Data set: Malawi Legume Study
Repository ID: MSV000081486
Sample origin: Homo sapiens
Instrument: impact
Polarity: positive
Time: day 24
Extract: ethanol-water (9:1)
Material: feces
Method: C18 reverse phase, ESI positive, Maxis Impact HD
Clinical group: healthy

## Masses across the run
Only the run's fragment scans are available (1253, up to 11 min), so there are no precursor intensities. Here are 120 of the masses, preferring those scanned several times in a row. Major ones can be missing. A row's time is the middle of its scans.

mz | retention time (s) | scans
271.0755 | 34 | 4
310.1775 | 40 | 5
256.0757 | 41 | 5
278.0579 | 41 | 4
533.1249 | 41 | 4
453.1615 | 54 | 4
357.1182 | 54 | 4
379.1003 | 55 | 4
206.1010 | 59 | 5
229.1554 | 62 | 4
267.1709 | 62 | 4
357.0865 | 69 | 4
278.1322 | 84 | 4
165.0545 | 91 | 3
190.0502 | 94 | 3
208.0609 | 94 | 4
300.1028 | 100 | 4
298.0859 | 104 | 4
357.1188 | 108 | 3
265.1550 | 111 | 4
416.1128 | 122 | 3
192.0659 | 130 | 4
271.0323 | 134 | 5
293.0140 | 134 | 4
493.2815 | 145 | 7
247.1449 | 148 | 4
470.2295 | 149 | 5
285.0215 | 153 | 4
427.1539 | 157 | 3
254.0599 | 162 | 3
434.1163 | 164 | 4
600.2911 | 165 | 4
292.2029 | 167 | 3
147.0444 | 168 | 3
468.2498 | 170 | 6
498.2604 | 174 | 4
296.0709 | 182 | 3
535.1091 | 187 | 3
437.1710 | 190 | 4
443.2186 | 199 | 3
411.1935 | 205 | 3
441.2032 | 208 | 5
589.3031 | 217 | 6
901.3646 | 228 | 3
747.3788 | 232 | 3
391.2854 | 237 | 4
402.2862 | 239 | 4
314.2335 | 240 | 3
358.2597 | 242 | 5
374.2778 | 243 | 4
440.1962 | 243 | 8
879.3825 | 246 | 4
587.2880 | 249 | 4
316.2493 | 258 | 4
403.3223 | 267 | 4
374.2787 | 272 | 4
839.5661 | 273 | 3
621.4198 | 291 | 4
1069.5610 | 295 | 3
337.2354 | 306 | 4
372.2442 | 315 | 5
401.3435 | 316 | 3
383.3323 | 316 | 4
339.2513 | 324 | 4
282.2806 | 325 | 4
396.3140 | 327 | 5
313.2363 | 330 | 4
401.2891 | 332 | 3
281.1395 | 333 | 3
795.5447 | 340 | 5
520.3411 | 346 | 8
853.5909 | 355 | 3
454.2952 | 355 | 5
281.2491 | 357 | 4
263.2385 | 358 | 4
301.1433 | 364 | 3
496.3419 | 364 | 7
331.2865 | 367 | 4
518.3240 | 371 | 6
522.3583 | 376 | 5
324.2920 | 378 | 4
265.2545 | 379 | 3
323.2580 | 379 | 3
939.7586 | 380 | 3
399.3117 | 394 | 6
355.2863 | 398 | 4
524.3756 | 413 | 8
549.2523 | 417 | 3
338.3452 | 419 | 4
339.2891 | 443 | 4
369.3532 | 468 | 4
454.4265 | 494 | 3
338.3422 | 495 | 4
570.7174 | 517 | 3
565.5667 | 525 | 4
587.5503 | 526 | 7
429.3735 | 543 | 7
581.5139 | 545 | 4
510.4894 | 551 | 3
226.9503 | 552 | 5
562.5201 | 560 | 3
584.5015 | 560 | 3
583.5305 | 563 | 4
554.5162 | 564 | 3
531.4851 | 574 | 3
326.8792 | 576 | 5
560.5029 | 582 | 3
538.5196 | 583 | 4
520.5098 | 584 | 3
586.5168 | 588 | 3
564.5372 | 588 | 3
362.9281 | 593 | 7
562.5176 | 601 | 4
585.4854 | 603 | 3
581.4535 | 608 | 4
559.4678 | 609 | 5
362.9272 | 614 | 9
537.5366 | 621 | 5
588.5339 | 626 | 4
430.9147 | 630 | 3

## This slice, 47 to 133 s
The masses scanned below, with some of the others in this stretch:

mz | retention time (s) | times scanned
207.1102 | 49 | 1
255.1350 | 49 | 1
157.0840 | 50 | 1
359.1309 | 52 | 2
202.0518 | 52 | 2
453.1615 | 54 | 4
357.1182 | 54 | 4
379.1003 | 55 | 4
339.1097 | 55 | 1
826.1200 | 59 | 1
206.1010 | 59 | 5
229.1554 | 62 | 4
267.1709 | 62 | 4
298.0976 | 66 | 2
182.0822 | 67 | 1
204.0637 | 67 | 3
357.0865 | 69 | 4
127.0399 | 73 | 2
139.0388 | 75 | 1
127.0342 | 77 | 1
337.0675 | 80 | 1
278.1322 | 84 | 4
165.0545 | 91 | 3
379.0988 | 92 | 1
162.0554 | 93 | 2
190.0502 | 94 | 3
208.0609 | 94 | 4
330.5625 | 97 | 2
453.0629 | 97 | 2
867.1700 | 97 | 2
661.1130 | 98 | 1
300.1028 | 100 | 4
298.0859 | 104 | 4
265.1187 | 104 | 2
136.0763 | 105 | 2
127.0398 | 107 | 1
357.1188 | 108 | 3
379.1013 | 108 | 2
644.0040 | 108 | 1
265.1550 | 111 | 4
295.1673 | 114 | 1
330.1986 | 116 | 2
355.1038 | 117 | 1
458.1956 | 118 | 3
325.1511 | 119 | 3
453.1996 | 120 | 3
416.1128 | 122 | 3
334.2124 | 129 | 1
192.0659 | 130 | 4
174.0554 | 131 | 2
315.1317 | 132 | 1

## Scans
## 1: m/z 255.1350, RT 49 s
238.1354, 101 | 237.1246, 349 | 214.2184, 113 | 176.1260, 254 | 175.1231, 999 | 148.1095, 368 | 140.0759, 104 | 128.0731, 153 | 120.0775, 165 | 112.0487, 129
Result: [M+H]+ of C12H18N2O4; probably pyrraline, NC(CCCCn1c(C=O)ccc1CO)C(=O)O or a near isomer. Estimated probability 0.76.
Peak assignments:
237.1246 C12H17N2O3+ (H2O lost)
175.1231 C11H15N2+ (CH4O4 lost)
Ranked candidates for C12H18N2O4 [M+H]+:
pyrraline, NC(CCCCn1c(C=O)ccc1CO)C(=O)O (0.47)
none of these (0.53)

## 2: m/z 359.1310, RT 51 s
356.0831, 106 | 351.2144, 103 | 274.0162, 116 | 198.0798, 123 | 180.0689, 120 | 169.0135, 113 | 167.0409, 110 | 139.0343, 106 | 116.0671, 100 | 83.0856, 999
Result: [2M+H]+ of C6H13NO3S; best candidate, uncertain: Cyclamate, O=S(=O)(O)NC1CCCCC1. Another ion of the same compound would help confirm this. Estimated probability 0.54.
Peak assignments:
198.0798 C6H16NO4S+ (C6H11NO2S lost)
180.0689 C6H14NO3S+ (C6H13NO3S lost)
83.0856 C6H11+

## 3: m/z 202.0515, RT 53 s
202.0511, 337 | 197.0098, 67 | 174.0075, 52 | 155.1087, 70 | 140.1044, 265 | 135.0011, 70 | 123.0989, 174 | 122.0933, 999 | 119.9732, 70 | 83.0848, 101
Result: [M+Na]+ of C6H13NO3S, probably Cyclamate, O=S(=O)(O)NC1CCCCC1. A better scan would help confirm this. Estimated probability 0.73.
Peak assignments:
202.0511 C6H13NNaO3S+ (precursor)
122.0933 C6H13NNa+ (SO3 lost)
83.0848 C6H11+ (H2NNaO3S lost)
Ranked candidates for C6H13NO3S [M+Na]+:
Cyclamate, O=S(=O)(O)NC1CCCCC1 (0.73)
none of these (0.27)

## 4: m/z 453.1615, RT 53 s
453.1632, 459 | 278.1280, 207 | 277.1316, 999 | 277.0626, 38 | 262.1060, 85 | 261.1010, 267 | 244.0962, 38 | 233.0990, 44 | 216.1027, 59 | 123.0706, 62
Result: Likely formula C19H24N4O9 ([M+H]+, ion C19H25N4O9+). Estimated probability 0.86.
Peak assignments:
453.1632 C19H25N4O9+ (precursor)
278.1280 C17H16N3O+
277.1316 C13H17N4O3+ (C6H8O6 lost)
233.0990 C17H13O+
216.1027 C13H14NO2+

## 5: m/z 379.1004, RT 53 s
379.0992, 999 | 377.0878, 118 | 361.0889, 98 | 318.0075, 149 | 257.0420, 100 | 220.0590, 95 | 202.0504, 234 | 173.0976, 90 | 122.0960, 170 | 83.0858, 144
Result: The ion is C16H20NaO9+. Another ion of the same compound would help confirm this.

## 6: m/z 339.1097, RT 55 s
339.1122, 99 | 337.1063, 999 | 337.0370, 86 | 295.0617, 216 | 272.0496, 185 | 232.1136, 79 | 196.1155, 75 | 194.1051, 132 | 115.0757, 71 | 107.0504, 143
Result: Ion formula probably C16H19O8+. Another ion of the same compound would help confirm this. Much of the strong signal is not assigned to this ion.

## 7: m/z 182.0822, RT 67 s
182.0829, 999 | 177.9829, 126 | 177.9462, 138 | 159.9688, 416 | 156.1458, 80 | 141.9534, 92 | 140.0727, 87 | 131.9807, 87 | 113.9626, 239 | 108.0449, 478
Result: The ion is C9H12NO3+. A better scan would help confirm this.

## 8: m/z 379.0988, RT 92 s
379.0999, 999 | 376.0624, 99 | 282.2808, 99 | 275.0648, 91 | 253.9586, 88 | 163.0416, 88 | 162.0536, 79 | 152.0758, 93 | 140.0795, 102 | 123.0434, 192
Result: Ion formula probably C16H20NaO9+. Another ion of the same compound would help confirm this.

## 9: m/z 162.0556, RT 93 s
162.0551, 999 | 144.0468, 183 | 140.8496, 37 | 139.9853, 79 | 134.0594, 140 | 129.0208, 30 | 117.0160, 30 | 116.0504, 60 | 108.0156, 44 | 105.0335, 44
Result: The ion is C9H8NO2+. A better scan would help confirm this.

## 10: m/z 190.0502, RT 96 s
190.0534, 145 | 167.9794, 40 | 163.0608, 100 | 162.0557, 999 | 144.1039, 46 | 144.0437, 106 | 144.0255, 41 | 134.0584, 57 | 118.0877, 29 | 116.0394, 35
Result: [M+H]+ of C10H7NO3; best candidate, uncertain: Kynurenic acid, O=C(O)c1cc(=O)c2ccccc2[nH]1. A better scan would help confirm this. Estimated probability 0.54.
Peak assignments:
162.0557 C9H8NO2+ (CO lost)
144.0437 C9H6NO+ (CH2O2 lost)
Ranked candidates for C10H7NO3 [M+H]+:
Kynurenic acid, O=C(O)c1cc(=O)c2ccccc2[nH]1 (0.54)
8-hydroxy-2-quinolinecarboxylic acid, O=C(O)c1ccc2cccc(O)c2n1 (0.10)
none of these (0.36)

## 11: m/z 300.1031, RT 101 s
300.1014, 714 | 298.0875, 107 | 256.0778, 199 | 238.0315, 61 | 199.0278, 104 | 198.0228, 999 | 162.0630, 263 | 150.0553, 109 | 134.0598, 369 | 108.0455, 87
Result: Likely formula C12H17N3O4S ([M+H]+, ion C12H18N3O4S+). Estimated probability 0.81. Class: Benzene and substituted derivatives.
Peak assignments:
300.1014 C12H18N3O4S+ (precursor)
256.0778 C10H14N3O3S+ (C2H4O lost)
198.0228 C8H8NO3S+ (C4H10N2O lost)
150.0553 C8H8NO2+ (C4H10N2O2S lost)
134.0598 C8H8NO+ (C4H10N2O3S lost)
108.0455 C6H6NO+ (C6H12N2O3S lost)

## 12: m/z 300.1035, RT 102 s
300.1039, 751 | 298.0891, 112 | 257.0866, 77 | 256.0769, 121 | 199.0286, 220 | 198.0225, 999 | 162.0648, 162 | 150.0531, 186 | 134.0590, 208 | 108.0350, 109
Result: Likely formula C12H17N3O4S ([M+H]+, ion C12H18N3O4S+). A better scan would help confirm this. Estimated probability 0.73.
Peak assignments:
300.1039 C12H18N3O4S+ (precursor)
256.0769 C10H14N3O3S+ (C2H4O lost)
198.0225 C8H8NO3S+ (C4H10N2O lost)
150.0531 C3H8N3O4+ (C9H10S lost)
134.0590 C8H8NO+ (C4H10N2O3S lost)

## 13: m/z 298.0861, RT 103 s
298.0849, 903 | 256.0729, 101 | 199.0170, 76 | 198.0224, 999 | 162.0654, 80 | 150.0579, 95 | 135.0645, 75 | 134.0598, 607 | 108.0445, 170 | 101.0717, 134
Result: Likely formula C12H15N3O4S ([M+H]+, ion C12H16N3O4S+). Estimated probability 0.90.
Peak assignments:
298.0849 C12H16N3O4S+ (precursor)
199.0170 C7H7N2O3S+ (C5H9NO lost)
198.0224 C8H8NO3S+ (C4H8N2O lost)
162.0654 C8H8N3O+ (C4H8O3S lost)
150.0579 C5H12NO2S+ (C7H4N2O2 lost)
134.0598 C8H8NO+ (C4H8N2O3S lost)
108.0445 C6H6NO+ (C6H10N2O3S lost)
101.0717 C4H9N2O+ (C8H7NO3S lost)

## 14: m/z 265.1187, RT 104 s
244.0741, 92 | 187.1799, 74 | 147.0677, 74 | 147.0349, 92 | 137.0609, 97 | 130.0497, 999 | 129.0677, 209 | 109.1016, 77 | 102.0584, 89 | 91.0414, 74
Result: [M+H]+ of C13H16N2O4; a weak lead is Phenylacetylglutamine, NC(=O)CCC(NC(=O)Cc1ccccc1)C(=O)O or something close to it. Estimated probability 0.58.
Peak assignments:
137.0609 C8H9O2+ (C5H8N2O2 lost)
130.0497 C5H8NO3+ (C8H9NO lost)
129.0677 C5H9N2O2+ (C8H8O2 lost)
109.1016 C8H13+ (C5H4N2O4 lost)
Ranked candidates for C13H16N2O4 [M+H]+:
Phenylacetylglutamine, NC(=O)CCC(NC(=O)Cc1ccccc1)C(=O)O (0.34)
none of these (0.66)

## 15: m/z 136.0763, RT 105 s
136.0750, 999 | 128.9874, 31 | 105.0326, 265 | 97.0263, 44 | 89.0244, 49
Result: Ion formula probably C8H10NO+. Estimated probability 0.90.
Peak assignments:
136.0750 C8H10NO+ (precursor)
105.0326 C7H5O+ (CH5N lost)

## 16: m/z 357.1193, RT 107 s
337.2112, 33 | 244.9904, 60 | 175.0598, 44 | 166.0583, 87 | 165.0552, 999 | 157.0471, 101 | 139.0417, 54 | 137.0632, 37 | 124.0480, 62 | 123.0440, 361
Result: Likely formula C16H20O9 ([M+H]+, ion C16H21O9+). A better scan would help confirm this. Estimated probability 0.70.
Peak assignments:
175.0598 C7H11O5+ (C9H10O4 lost)
165.0552 C9H9O3+ (C7H12O6 lost)
123.0440 C7H7O2+
Ranked candidates for C16H20O9 [M+H]+:
O=C(CCc1ccc(O)c(O)c1)OC1CC(O)(C(=O)O)CC(O)C1O (0.15)
none of these (0.85)

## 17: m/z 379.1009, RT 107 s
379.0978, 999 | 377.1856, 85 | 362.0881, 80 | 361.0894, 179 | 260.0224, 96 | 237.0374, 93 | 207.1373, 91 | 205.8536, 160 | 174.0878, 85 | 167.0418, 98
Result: Appears at about the same time as scan 16, and the two masses fit one molecule, C16H20O9, as [M+H]+ there and [M+Na]+ here. That would make the ion C16H20NaO9+.

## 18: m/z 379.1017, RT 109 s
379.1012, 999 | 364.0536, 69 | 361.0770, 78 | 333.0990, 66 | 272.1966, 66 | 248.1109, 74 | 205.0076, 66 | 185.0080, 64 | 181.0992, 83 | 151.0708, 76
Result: Comes out with scan 16, and together they fit one molecule, C16H20O9, as [M+H]+ there and [M+Na]+ here. That would make the ion C16H20NaO9+.

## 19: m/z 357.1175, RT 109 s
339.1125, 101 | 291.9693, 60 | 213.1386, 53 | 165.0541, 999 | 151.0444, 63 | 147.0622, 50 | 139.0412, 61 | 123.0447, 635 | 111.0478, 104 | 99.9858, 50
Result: Likely formula C16H20O9 ([M+H]+, ion C16H21O9+). A better scan would help confirm this. Estimated probability 0.71.
Peak assignments:
165.0541 C9H9O3+ (C7H12O6 lost)
139.0412 C7H7O3+
123.0447 C7H7O2+
Ranked candidates for C16H20O9 [M+H]+:
O=C(CCc1ccc(O)c(O)c1)OC1CC(O)(C(=O)O)CC(O)C1O (0.15)
none of these (0.85)

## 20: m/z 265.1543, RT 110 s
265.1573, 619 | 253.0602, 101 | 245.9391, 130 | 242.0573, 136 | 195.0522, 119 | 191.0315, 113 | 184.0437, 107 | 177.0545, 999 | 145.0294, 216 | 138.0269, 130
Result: Ion formula probably C14H21N2O3+. Estimated probability 0.54.
Peak assignments:
265.1573 C14H21N2O3+ (precursor)
177.0545 C10H9O3+ (C4H12N2 lost)
145.0294 C9H5O2+
Ranked candidates for C14H20N2O3 [M+H]+:
Feruloylputrescine, COc1cc(C=CC(=O)NCCCCN)ccc1O (0.23)
COc1ccc(C=CC(=O)NCCCCN)cc1O (0.09)
none of these (0.68)

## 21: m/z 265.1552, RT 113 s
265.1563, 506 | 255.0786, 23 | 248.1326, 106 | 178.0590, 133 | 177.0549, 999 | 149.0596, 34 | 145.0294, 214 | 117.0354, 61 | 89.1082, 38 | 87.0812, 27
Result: C14H20N2O3, seen as [M+H]+. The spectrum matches Feruloylputrescine, COc1cc(C=CC(=O)NCCCCN)ccc1O (MSI level 2).
Peak assignments:
265.1563 C14H21N2O3+ (precursor)
177.0549 C10H9O3+ feruloyl acylium
149.0596 C9H9O2+ (C5H12N2O lost)
145.0294 C9H5O2+
117.0354 C8H5O+ (C6H16N2O2 lost)
89.1082 C4H13N2+ (C10H8O3 lost)

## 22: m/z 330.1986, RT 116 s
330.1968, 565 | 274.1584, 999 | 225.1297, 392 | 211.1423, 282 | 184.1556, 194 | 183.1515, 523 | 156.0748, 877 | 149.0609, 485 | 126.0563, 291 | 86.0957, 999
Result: By mass alone: 86.0957 C5H12N+. Often a marker: 86.0957 (leucine or isoleucine immonium); isomers are possible.

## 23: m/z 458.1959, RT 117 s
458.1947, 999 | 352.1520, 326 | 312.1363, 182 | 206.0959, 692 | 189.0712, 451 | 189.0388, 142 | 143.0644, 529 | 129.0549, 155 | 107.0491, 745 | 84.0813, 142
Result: Neutral losses: C6H10O4 to 312.1363. By mass alone: 84.0813 C5H10N+. Often a marker: 84.0813 (lysine or pipecolate immonium); isomers are possible.

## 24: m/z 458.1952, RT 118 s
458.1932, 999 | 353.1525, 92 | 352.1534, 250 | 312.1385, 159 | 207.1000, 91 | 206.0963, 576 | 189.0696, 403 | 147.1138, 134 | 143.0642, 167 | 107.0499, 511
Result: Neutral losses: C6H10O4 to 312.1385.

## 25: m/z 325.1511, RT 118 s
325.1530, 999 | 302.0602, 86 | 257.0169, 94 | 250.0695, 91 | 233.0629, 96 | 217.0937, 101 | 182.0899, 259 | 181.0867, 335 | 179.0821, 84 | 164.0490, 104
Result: Ion formula probably C14H21N4O5+. A better scan would help confirm this. Estimated probability 0.79.
Peak assignments:
325.1530 C14H21N4O5+ (precursor)
250.0695 C12H12NO5+ (C2H9N3 lost)
217.0937 C7H13N4O4+ (C7H8O lost)
181.0867 C10H13O3+ (C4H8N4O2 lost)
179.0821 C9H11N2O2+ (C5H10N2O3 lost)

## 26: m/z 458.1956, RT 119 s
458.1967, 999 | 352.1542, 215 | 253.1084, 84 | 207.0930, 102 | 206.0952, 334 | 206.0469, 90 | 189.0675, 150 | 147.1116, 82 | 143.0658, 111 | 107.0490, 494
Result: By mass alone: 147.1116 C6H15N2O2+.

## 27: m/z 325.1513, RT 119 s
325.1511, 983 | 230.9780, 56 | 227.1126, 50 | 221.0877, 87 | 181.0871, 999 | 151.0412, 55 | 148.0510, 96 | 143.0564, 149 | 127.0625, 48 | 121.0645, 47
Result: Ion formula probably C14H21N4O5+. A better scan would help confirm this. Estimated probability 0.79.
Peak assignments:
325.1511 C14H21N4O5+ (precursor)
227.1126 C9H15N4O3+ (C5H6O2 lost)
221.0877 C6H13N4O5+ (C8H8 lost)
181.0871 C10H13O3+ (C4H8N4O2 lost)
148.0510 C7H6N3O+ (C7H15NO4 lost)
143.0564 C4H7N4O2+ (C10H14O3 lost)
127.0625 C4H7N4O+ (C10H14O4 lost)
121.0645 C8H9O+

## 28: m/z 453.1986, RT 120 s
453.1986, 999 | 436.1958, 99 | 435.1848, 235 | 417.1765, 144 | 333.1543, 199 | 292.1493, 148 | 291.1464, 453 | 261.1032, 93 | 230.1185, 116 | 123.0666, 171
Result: Candidate ion formulas, none certain: C20H29N4O8+, score 0.39. Neutral losses: H2O to 435.1848, 2 H2O to 417.1765, C6H10O5 to 291.1464.

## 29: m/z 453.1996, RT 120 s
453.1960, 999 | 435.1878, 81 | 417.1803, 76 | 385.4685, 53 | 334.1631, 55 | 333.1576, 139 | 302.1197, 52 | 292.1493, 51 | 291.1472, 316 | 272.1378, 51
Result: Neutral losses: H2O to 435.1878, 2 H2O to 417.1803, C6H10O5 to 291.1472.

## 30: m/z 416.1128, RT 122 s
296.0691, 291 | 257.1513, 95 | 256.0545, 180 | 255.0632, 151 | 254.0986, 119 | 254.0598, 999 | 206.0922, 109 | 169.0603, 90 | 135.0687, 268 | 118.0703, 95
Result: Ion formula probably C16H22N3O8S+. Estimated probability 0.59.
Peak assignments:
254.0598 C10H12N3O3S+ (C6H10O5 lost)
206.0922 C10H12N3O2+
169.0603 C7H9N2O3+
118.0703 C5H12NS+
Ranked candidates for C16H21N3O8S [M+H]+:
Cc1cc(NS(=O)(=O)c2ccc(NC3OC(CO)C(O)C(O)C3O)cc2)no1 (0.40)
none of these (0.60)

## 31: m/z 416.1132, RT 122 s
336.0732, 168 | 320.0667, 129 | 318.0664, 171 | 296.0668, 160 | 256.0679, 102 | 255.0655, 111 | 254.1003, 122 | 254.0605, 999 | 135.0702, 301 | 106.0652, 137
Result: [M+H]+ of C16H21N3O8S, probably Cc1cc(NS(=O)(=O)c2ccc(NC3OC(CO)C(O)C(O)C3O)cc2)no1. Estimated probability 0.73.
Peak assignments:
318.0664 C12H16NO7S+ (C4H6N2O lost)
296.0668 C15H10N3O4+
254.0605 C10H12N3O3S+ (C6H10O5 lost)
106.0652 C7H8N+
Ranked candidates for C16H21N3O8S [M+H]+:
Cc1cc(NS(=O)(=O)c2ccc(NC3OC(CO)C(O)C(O)C3O)cc2)no1 (0.73)
none of these (0.27)

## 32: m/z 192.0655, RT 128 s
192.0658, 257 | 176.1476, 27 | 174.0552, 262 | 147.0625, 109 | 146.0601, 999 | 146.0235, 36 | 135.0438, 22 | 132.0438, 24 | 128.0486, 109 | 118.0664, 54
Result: [M+H]+ of C10H9NO3, probably (2-oxo-2,3-dihydro-1H-indol-3-yl)acetic acid, O=C(O)CC1C(O)=Nc2ccccc21. Estimated probability 0.77.
Peak assignments:
192.0658 C10H10NO3+ (precursor)
174.0552 C10H8NO2+ (H2O lost)
146.0601 C9H8NO+ (CH2O2 lost)
128.0486 C9H6N+ (CH2O2 + H2O lost)
118.0664 C8H8N+ (C2H2O3 lost)
Ranked candidates for C10H9NO3 [M+H]+:
(2-oxo-2,3-dihydro-1H-indol-3-yl)acetic acid, O=C(O)CC1C(O)=Nc2ccccc21 (0.77)
4-hydroxy-1,2-dihydroquinoline-2-carboxylic acid, O=C(O)C1C=C(O)c2ccccc2N1 (0.03)
none of these (0.20)

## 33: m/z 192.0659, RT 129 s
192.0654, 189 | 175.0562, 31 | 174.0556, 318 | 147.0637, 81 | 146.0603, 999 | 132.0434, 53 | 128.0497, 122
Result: [M+H]+ of C10H9NO3, probably (2-oxo-2,3-dihydro-1H-indol-3-yl)acetic acid, O=C(O)CC1C(O)=Nc2ccccc21. Estimated probability 0.78.
Peak assignments:
192.0654 C10H10NO3+ (precursor)
174.0556 C10H8NO2+ (H2O lost)
146.0603 C9H8NO+ (CH2O2 lost)
132.0434 C8H6NO+ (C2H4O2 lost)
128.0497 C9H6N+ (CH2O2 + H2O lost)
Ranked candidates for C10H9NO3 [M+H]+:
(2-oxo-2,3-dihydro-1H-indol-3-yl)acetic acid, O=C(O)CC1C(O)=Nc2ccccc21 (0.78)
4-hydroxy-1,2-dihydroquinoline-2-carboxylic acid, O=C(O)C1C=C(O)c2ccccc2N1 (0.03)
none of these (0.19)

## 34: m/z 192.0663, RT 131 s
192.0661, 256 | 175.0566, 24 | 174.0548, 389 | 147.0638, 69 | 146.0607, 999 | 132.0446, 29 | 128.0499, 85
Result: [M+H]+ of C10H9NO3, probably (2-oxo-2,3-dihydro-1H-indol-3-yl)acetic acid, O=C(O)CC1C(O)=Nc2ccccc21. Estimated probability 0.78. Class: Indoles and derivatives.
Peak assignments:
192.0661 C10H10NO3+ (precursor)
174.0548 C10H8NO2+ (H2O lost)
146.0607 C9H8NO+ (CH2O2 lost)
128.0499 C9H6N+ (CH2O2 + H2O lost)
Ranked candidates for C10H9NO3 [M+H]+:
(2-oxo-2,3-dihydro-1H-indol-3-yl)acetic acid, O=C(O)CC1C(O)=Nc2ccccc21 (0.78)
4-hydroxy-1,2-dihydroquinoline-2-carboxylic acid, O=C(O)C1C=C(O)c2ccccc2N1 (0.03)
none of these (0.19)

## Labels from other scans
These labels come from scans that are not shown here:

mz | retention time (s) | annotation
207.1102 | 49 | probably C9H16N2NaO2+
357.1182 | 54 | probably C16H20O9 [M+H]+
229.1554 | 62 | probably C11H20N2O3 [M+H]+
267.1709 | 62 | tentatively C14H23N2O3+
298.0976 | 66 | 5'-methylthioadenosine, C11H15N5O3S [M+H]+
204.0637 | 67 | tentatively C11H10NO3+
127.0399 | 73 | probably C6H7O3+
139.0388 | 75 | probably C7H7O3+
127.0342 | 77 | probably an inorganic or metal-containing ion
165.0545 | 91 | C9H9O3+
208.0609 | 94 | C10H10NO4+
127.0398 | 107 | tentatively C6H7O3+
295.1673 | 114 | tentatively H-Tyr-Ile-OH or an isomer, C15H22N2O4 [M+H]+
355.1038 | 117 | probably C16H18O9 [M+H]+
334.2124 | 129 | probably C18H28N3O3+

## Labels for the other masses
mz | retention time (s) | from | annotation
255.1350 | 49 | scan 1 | likely pyrraline or an isomer, C12H18N2O4 [M+H]+
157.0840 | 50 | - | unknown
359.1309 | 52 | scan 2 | tentatively Cyclamate, C6H13NO3S [2M+H]+
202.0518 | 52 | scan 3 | likely Cyclamate, C6H13NO3S [M+Na]+
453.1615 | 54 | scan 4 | probably C19H24N4O9 [M+H]+
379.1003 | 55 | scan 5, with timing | probably [M+Na]+ of the molecule that gives 357.1182 (C16H20O9)
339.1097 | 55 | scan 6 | tentatively C16H19O8+ (the spectrum may be mixed)
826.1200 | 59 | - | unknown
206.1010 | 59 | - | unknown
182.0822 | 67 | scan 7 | probably C9H12NO3+
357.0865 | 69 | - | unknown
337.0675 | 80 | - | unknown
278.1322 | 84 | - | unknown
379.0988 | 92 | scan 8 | tentatively C16H20NaO9+
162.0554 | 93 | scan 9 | probably C9H8NO2+
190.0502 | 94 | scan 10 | tentatively Kynurenic acid, C10H7NO3 [M+H]+
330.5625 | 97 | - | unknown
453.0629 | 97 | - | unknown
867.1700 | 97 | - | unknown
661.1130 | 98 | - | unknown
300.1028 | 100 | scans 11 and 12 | probably C12H17N3O4S [M+H]+
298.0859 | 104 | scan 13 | probably C12H15N3O4S [M+H]+
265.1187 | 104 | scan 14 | tentatively Phenylacetylglutamine or an isomer, C13H16N2O4 [M+H]+
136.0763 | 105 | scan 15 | tentatively C8H10NO+
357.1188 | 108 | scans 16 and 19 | probably C16H20O9 [M+H]+
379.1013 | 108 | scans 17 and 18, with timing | probably [M+Na]+ of the molecule that gives 357.1188 (C16H20O9)
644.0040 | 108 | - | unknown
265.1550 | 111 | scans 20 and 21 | putatively Feruloylputrescine, C14H20N2O3 [M+H]+
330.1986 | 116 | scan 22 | unknown
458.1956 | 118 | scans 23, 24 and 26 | unknown
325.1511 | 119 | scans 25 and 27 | tentatively C14H21N4O5+
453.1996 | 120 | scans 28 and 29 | unknown
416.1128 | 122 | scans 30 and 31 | likely Cc1cc(NS(=O)(=O)c2ccc(NC3OC(CO)C(O)C(O)C3O)cc2)no1, C16H21N3O8S [M+H]+
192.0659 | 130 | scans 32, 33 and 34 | likely (2-oxo-2,3-dihydro-1H-indol-3-yl)acetic acid, C10H9NO3 [M+H]+
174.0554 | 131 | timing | probably [M+H-H2O]+ of the molecule that gives 192.0659 (likely (2-oxo-2,3-dihydro-1H-indol-3-yl)acetic acid)
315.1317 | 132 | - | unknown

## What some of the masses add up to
- At 54 s, 2 masses probably come from one molecule, C16H20O9: 357.1182 [M+H]+ and 379.1003 [M+Na]+.
- At 108 s, 2 masses probably come from one molecule, C16H20O9: 357.1188 [M+H]+ and 379.1013 [M+Na]+.
- At 130 s, 2 masses probably come from one molecule, likely (2-oxo-2,3-dihydro-1H-indol-3-yl)acetic acid (C10H9NO3): 192.0659 [M+H]+ and 174.0554 [M+H-H2O]+.